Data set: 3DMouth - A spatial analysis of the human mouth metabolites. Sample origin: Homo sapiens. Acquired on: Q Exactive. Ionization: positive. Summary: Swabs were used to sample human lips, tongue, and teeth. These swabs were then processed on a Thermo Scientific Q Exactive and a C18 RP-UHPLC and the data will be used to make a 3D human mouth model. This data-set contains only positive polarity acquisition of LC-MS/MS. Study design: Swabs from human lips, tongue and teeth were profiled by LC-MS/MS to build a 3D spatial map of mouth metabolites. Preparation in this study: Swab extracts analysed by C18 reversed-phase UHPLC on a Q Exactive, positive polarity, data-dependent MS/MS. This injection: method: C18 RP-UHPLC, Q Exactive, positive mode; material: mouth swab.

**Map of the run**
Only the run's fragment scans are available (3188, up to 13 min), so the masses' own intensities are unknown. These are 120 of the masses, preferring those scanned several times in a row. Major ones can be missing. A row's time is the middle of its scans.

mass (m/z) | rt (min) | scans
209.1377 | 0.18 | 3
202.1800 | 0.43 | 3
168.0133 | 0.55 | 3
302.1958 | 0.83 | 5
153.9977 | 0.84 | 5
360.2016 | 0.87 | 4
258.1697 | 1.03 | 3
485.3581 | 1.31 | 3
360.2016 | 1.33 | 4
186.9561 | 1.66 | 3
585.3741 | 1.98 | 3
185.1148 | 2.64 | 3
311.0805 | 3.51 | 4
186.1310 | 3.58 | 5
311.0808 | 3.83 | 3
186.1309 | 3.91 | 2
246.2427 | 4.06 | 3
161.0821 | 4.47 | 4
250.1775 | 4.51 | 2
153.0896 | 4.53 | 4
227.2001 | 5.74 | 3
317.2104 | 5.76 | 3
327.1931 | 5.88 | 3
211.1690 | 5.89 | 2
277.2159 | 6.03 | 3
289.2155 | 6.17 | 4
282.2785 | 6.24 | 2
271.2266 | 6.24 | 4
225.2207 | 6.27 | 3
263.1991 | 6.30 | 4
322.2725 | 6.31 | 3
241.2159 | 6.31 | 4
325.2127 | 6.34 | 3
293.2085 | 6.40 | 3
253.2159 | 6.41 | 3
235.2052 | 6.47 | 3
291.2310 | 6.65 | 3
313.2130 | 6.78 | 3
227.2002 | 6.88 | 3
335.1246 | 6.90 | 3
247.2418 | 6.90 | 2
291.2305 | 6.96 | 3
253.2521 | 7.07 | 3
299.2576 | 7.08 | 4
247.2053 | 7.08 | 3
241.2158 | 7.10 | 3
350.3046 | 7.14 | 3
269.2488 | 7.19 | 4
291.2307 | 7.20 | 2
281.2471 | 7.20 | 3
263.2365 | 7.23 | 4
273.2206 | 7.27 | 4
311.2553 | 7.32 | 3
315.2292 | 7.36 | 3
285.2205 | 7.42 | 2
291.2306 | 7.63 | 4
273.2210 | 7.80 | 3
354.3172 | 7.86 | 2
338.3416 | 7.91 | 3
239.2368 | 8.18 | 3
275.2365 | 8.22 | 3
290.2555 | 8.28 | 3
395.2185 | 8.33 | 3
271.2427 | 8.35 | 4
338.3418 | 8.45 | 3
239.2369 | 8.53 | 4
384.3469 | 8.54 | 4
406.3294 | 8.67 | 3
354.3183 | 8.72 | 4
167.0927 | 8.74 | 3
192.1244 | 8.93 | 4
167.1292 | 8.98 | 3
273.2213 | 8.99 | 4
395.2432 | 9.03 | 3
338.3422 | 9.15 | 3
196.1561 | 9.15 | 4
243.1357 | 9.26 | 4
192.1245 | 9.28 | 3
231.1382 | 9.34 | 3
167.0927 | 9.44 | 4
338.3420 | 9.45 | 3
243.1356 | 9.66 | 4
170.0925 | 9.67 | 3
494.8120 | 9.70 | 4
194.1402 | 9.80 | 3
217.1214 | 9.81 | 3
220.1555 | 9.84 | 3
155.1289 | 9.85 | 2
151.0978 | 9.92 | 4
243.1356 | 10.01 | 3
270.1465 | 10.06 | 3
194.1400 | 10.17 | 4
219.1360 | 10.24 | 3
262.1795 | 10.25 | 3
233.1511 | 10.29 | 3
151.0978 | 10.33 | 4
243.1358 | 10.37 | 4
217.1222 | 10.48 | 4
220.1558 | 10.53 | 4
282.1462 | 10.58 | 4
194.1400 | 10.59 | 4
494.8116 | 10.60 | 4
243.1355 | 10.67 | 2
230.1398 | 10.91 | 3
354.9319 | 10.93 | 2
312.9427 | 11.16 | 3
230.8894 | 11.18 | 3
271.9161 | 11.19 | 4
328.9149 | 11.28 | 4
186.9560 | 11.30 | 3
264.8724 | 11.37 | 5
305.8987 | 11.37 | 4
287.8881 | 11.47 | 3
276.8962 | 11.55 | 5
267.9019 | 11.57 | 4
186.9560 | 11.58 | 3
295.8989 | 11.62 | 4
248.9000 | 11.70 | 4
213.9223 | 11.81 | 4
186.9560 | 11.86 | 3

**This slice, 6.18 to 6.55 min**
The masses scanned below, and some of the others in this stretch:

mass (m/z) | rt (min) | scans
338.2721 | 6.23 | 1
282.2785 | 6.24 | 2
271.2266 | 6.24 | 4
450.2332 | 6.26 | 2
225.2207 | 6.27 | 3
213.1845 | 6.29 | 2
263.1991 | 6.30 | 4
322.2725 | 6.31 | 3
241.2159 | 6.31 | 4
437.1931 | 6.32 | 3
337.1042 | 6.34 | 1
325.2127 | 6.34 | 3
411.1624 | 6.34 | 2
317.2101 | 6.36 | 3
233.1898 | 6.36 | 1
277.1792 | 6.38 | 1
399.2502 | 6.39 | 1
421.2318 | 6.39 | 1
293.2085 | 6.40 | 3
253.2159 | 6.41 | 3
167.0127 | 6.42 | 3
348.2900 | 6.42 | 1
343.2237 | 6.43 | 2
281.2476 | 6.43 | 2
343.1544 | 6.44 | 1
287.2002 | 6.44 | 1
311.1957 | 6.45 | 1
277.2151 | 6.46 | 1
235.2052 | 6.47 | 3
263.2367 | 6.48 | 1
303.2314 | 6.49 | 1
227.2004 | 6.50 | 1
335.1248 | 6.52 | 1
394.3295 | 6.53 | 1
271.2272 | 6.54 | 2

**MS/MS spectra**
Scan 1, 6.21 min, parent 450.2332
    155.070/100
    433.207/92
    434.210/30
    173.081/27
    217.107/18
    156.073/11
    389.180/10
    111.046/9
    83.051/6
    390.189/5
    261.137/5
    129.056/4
Likely 1,4,7,14,17,20-hexaoxacyclohexacosane-8,13,21,26-tetrone, O=C1CCCCC(=O)OCCOCCOC(=O)CCCCC(=O)OCCOCCO1 (C20H32O10, [M+NH4]+). (p = 0.74). Class: Carboxylic acids and derivatives.
Peak formulas, by exact mass:
  m/z 83.051 C5H7O+
  m/z 111.046 C6H7O2+
  m/z 129.056 C6H9O3+
  m/z 155.070 C8H11O3+
  m/z 173.081 C8H13O4+
  m/z 217.107 C10H17O5+
  m/z 389.180 C18H29O9+
  m/z 433.207 C20H33O10+
Ranked candidates for C20H32O10 [M+NH4]+:
  1,4,7,14,17,20-hexaoxacyclohexacosane-8,13,21,26-tetrone, O=C1CCCCC(=O)OCCOCCOC(=O)CCCCC(=O)OCCOCCO1, p=0.74
  something else, p=0.26

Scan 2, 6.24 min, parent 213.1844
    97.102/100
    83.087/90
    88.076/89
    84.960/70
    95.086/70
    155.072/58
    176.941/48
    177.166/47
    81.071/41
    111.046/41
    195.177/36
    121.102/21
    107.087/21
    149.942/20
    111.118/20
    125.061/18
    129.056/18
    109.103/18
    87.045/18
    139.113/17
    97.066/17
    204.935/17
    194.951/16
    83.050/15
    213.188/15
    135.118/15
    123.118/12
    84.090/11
Composition C13H25O2+; not identified further.

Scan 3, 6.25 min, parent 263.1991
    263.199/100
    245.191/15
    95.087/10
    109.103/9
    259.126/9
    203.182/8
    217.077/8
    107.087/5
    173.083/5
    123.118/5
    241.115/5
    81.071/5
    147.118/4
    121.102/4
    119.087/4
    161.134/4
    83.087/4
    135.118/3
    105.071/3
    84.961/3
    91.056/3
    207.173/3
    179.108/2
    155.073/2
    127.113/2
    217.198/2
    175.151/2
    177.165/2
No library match. No formula scored well. Precursor loses H2O to 245.191. Small ions: 127.113 C8H15O+, 123.118 C9H15+, 95.087 C7H11+, 83.087 C6H11+, 81.071 C6H9+.

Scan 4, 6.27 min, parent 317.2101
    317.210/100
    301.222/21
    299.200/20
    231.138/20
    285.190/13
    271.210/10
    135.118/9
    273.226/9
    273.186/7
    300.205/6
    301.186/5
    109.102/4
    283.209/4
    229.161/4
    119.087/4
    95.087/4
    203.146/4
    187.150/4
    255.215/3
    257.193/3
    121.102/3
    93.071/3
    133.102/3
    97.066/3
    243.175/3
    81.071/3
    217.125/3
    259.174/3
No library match. No formula scored well. Precursor loses H2O to 299.200. Small ions: 135.118 C10H15+, 133.102 C10H13+, 121.102 C9H13+, 119.087 C9H11+, 109.102 C8H13+, 95.087 C7H11+, 93.071 C7H9+, 81.071 C6H9+.

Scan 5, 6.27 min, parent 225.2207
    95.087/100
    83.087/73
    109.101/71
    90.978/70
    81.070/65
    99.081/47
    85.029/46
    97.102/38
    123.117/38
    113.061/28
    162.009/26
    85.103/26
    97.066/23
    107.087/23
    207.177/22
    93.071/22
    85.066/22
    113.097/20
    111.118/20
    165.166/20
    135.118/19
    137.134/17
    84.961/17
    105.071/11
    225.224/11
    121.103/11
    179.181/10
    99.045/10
Likely formula C15H28O ([M+H]+, ion C15H29O+). (p = 0.74).
Peak formulas, by exact mass:
  m/z 81.070 C6H9+
  m/z 85.066 C5H9O+
  m/z 95.087 C7H11+
  m/z 97.066 C6H9O+
  m/z 97.102 C7H13+
  m/z 99.081 C6H11O+
  m/z 107.087 C8H11+
  m/z 109.101 C8H13+
  m/z 111.118 C8H15+
  m/z 113.097 C7H13O+
  m/z 121.103 C9H13+
  m/z 123.117 C9H15+
  m/z 137.134 C10H17+
  m/z 179.181 C13H23+
  m/z 225.224 C15H29O+ precursor
Ranked candidates for C15H28O [M+H]+:
  Cyclopentadecanone, O=C1CCCCCCCCCCCCCC1, p=0.09
  Pentadec-8-en-2-one, CCCCCCC=CCCCCCC(C)=O, p=0.03
  something else, p=0.88

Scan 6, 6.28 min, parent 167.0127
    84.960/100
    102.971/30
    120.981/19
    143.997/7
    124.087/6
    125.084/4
Reads as inorganic or metal-containing ion. (p = 0.80)

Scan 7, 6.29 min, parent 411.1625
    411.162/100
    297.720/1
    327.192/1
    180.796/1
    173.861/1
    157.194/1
Ion formula probably C18H28NaO9+. Another ion of the same compound would help confirm this.

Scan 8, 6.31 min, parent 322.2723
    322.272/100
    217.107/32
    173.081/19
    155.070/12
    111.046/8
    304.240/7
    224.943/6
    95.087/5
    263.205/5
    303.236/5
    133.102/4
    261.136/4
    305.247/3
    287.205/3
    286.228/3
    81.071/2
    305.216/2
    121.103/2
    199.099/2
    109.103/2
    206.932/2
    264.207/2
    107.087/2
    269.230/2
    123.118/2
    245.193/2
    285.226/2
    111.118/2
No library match. No formula scored well. Small ions: 121.103 C9H13+, 111.118 C8H15+, 109.103 C8H13+, 107.087 C8H11+, 95.087 C7H11+, 81.071 C6H9+.

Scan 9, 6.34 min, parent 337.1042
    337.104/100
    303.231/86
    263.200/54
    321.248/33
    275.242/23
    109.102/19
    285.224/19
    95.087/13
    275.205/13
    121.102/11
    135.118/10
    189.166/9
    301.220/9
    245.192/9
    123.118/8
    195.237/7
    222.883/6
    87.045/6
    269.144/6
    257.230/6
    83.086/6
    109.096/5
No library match. No formula scored well. Small ions: 135.118 C10H15+, 123.118 C9H15+, 121.102 C9H13+, 109.102 C8H13+, 95.087 C7H11+, 87.045 C4H7O2+, 83.086 C6H11+.

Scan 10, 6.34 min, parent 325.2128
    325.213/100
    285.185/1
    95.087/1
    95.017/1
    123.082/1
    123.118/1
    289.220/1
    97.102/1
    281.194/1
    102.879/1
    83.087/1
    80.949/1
Composition C20H30NaO2+; not identified further. Another ion of the same compound would help confirm this.

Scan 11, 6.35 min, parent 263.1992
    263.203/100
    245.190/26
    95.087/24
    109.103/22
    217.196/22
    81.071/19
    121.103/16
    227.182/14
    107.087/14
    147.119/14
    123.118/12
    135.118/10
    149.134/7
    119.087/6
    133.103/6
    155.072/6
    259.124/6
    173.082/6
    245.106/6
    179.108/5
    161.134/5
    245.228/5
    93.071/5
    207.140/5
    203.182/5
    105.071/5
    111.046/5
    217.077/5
Ion formula probably C17H27O2+. This scan alone may not settle the call. (p = 0.72).
Peak formulas, by exact mass:
  m/z 81.071 C6H9+
  m/z 93.071 C7H9+
  m/z 95.087 C7H11+
  m/z 105.071 C8H9+
  m/z 107.087 C8H11+
  m/z 109.103 C8H13+
  m/z 119.087 C9H11+
  m/z 123.118 C9H15+
  m/z 135.118 C10H15+
  m/z 149.134 C11H17+
  m/z 161.134 C12H17+
  m/z 179.108 C11H15O2+
  m/z 207.140 C13H19O2+
  m/z 217.196 C16H25+
  m/z 245.190 C17H25O+
  m/z 263.203 C17H27O2+ precursor

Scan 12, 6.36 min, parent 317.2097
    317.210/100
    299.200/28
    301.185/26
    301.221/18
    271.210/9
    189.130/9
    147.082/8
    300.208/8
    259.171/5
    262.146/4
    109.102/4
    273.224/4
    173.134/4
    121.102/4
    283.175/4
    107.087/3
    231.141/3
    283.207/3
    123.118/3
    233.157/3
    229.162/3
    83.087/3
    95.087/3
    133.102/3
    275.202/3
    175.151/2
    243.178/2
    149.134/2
Ion formula probably C18H30NaO3+. Another ion of the same compound would help confirm this.

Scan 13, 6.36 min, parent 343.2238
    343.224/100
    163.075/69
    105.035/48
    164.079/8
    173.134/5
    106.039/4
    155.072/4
Likely Grindelic acid, CC1=CCC2C(C)(C)CCCC2(C)C12CCC(C)(CC(=O)O)O2 (C20H32O3, [M+Na]+). This scan alone may not settle the call. (p = 0.70).
Peak formulas, by exact mass:
  m/z 155.072 C8H11O3+
  m/z 163.075 C10H11O2+
  m/z 343.224 C20H32NaO3+ precursor
Ranked candidates for C20H32O3 [M+Na]+:
  Grindelic acid, CC1=CCC2C(C)(C)CCCC2(C)C12CCC(C)(CC(=O)O)O2, p=0.70
  something else, p=0.30

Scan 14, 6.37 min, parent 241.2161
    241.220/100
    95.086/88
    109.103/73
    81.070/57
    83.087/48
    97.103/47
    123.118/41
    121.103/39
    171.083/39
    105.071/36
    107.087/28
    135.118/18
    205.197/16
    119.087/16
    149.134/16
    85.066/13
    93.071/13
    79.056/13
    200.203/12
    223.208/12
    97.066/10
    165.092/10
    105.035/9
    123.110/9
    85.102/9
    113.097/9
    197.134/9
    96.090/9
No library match. Candidate ion formulas, none certain: C15H29O2+, score 0.91. Under C15H29O2+: peaks explained: 223.208 C15H27O+, 205.197 C15H25+, 123.118 C9H15+, 119.087 C9H11+, 113.097 C7H13O+, 109.103 C8H13+, 107.087 C8H11+, 97.103 C7H13+, 97.066 C6H9O+, 95.086 C7H11+, 93.071 C7H9+, 85.102 C6H13+, 85.066 C5H9O+, 83.087 C6H11+, 81.070 C6H9+, 79.056 C6H7+. Precursor loses 2 H2O to 205.197.

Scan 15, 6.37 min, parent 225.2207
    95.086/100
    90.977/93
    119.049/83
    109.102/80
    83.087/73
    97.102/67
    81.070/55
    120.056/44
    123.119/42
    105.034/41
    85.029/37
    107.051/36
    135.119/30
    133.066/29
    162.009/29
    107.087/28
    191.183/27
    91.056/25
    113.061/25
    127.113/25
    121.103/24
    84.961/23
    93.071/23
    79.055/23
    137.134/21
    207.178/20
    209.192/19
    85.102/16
Likely formula C15H28O ([M+H]+, ion C15H29O+).

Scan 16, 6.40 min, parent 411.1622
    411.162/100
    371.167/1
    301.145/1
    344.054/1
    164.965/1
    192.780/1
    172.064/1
Composition C18H28NaO9+; not identified further. Another ion of the same compound would help confirm this.

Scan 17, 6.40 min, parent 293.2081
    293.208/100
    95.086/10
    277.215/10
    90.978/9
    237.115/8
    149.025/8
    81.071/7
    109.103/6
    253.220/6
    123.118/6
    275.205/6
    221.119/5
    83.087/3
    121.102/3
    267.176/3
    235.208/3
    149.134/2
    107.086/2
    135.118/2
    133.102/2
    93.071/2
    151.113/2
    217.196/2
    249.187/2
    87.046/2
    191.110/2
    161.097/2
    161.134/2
Ion formula probably C16H30NaO3+. Another ion of the same compound would help confirm this.

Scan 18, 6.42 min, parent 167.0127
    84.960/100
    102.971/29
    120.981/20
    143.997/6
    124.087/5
Reads as inorganic or metal-containing ion. (p = 0.80)

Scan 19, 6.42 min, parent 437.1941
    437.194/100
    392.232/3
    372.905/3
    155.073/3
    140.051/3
Ion formula probably C24H30NaO6+.

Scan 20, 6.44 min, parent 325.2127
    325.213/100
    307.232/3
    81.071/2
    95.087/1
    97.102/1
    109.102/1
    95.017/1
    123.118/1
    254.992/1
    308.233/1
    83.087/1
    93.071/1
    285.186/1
Composition C20H30NaO2+; not identified further. Another ion of the same compound would help confirm this. (p = 0.96).
Peak formulas, by exact mass:
  m/z 81.071 C6H9+
  m/z 83.087 C6H11+
  m/z 93.071 C7H9+
  m/z 95.087 C7H11+
  m/z 97.102 C7H13+
  m/z 109.102 C8H13+
  m/z 123.118 C9H15+
  m/z 325.213 C20H30NaO2+ precursor

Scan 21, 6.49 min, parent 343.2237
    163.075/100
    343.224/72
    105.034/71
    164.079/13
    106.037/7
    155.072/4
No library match. Candidate ion formulas, none certain: C17H31N2O5+, score 0.13.

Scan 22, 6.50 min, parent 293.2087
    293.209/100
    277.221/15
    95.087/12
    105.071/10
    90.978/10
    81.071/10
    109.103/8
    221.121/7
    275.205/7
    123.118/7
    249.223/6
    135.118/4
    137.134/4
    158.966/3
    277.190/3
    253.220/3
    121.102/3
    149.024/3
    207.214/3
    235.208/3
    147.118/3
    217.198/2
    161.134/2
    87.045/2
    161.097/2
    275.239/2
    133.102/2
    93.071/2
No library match. No formula scored well. Small ions: 137.134 C10H17+, 123.118 C9H15+, 93.071 C7H9+, 87.045 C4H7O2+, 81.071 C6H9+.

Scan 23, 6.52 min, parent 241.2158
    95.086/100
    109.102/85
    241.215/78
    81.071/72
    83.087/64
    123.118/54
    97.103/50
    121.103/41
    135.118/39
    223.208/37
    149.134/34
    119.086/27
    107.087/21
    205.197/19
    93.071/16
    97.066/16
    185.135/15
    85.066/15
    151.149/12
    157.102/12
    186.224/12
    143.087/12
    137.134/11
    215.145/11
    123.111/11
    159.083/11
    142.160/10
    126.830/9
Ion formula probably C15H29O2+. Another ion of the same compound would help confirm this.

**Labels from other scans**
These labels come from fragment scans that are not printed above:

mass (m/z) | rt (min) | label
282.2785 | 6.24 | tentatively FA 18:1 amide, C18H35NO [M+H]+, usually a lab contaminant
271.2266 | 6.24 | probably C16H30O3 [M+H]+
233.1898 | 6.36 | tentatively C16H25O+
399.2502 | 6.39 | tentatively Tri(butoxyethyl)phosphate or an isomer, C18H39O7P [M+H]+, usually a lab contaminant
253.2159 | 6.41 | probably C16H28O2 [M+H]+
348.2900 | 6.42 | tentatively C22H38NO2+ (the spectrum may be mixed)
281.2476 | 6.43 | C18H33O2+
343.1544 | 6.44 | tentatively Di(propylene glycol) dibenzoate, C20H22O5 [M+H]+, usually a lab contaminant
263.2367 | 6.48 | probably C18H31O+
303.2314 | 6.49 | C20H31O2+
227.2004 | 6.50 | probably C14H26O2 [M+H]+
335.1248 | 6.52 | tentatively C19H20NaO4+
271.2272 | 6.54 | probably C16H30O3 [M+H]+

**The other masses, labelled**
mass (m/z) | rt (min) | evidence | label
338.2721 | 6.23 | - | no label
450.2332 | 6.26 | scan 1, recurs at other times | likely 1,4,7,14,17,20-hexaoxacyclohexacosane-8,13,21,26-tetrone, C20H32O10 [M+NH4]+, usually a lab contaminant (perhaps background, or a peak's tail)
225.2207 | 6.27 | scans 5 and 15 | probably C15H28O [M+H]+
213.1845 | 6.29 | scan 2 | probably C13H25O2+
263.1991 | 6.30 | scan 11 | tentatively C17H27O2+
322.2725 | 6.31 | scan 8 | no label
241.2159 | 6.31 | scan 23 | tentatively C15H29O2+
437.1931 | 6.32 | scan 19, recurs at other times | tentatively C24H30NaO6+ (perhaps background, or a peak's tail)
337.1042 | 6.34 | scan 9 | no label
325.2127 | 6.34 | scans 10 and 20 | probably C20H30NaO2+
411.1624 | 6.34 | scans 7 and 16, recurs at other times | tentatively C18H28NaO9+ (perhaps background, or a peak's tail)
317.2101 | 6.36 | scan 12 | tentatively C18H30NaO3+
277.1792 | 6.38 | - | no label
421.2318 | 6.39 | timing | probably [M+Na]+ of the molecule that gives 399.2502 (tentatively Tri(butoxyethyl)phosphate or an isomer), usually a lab contaminant
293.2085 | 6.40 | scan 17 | tentatively C16H30NaO3+
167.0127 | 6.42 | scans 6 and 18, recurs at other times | probably an inorganic or metal-containing ion (perhaps background, or a peak's tail)
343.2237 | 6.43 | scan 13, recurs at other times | likely Grindelic acid, C20H32O3 [M+Na]+ (perhaps background, or a peak's tail)
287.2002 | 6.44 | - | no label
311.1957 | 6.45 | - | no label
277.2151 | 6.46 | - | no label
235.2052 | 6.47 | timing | probably [M+H-H2O]+ of the molecule that gives 253.2159 (C16H28O2)
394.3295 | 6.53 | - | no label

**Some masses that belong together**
- At 6.39 min, 2 masses probably come from one molecule, tentatively Tri(butoxyethyl)phosphate or an isomer (C18H39O7P), usually a lab contaminant: 399.2502 [M+H]+ and 421.2318 [M+Na]+.
- At 6.41 min, 2 masses probably come from one molecule, C16H28O2: 253.2159 [M+H]+ and 235.2052 [M+H-H2O]+.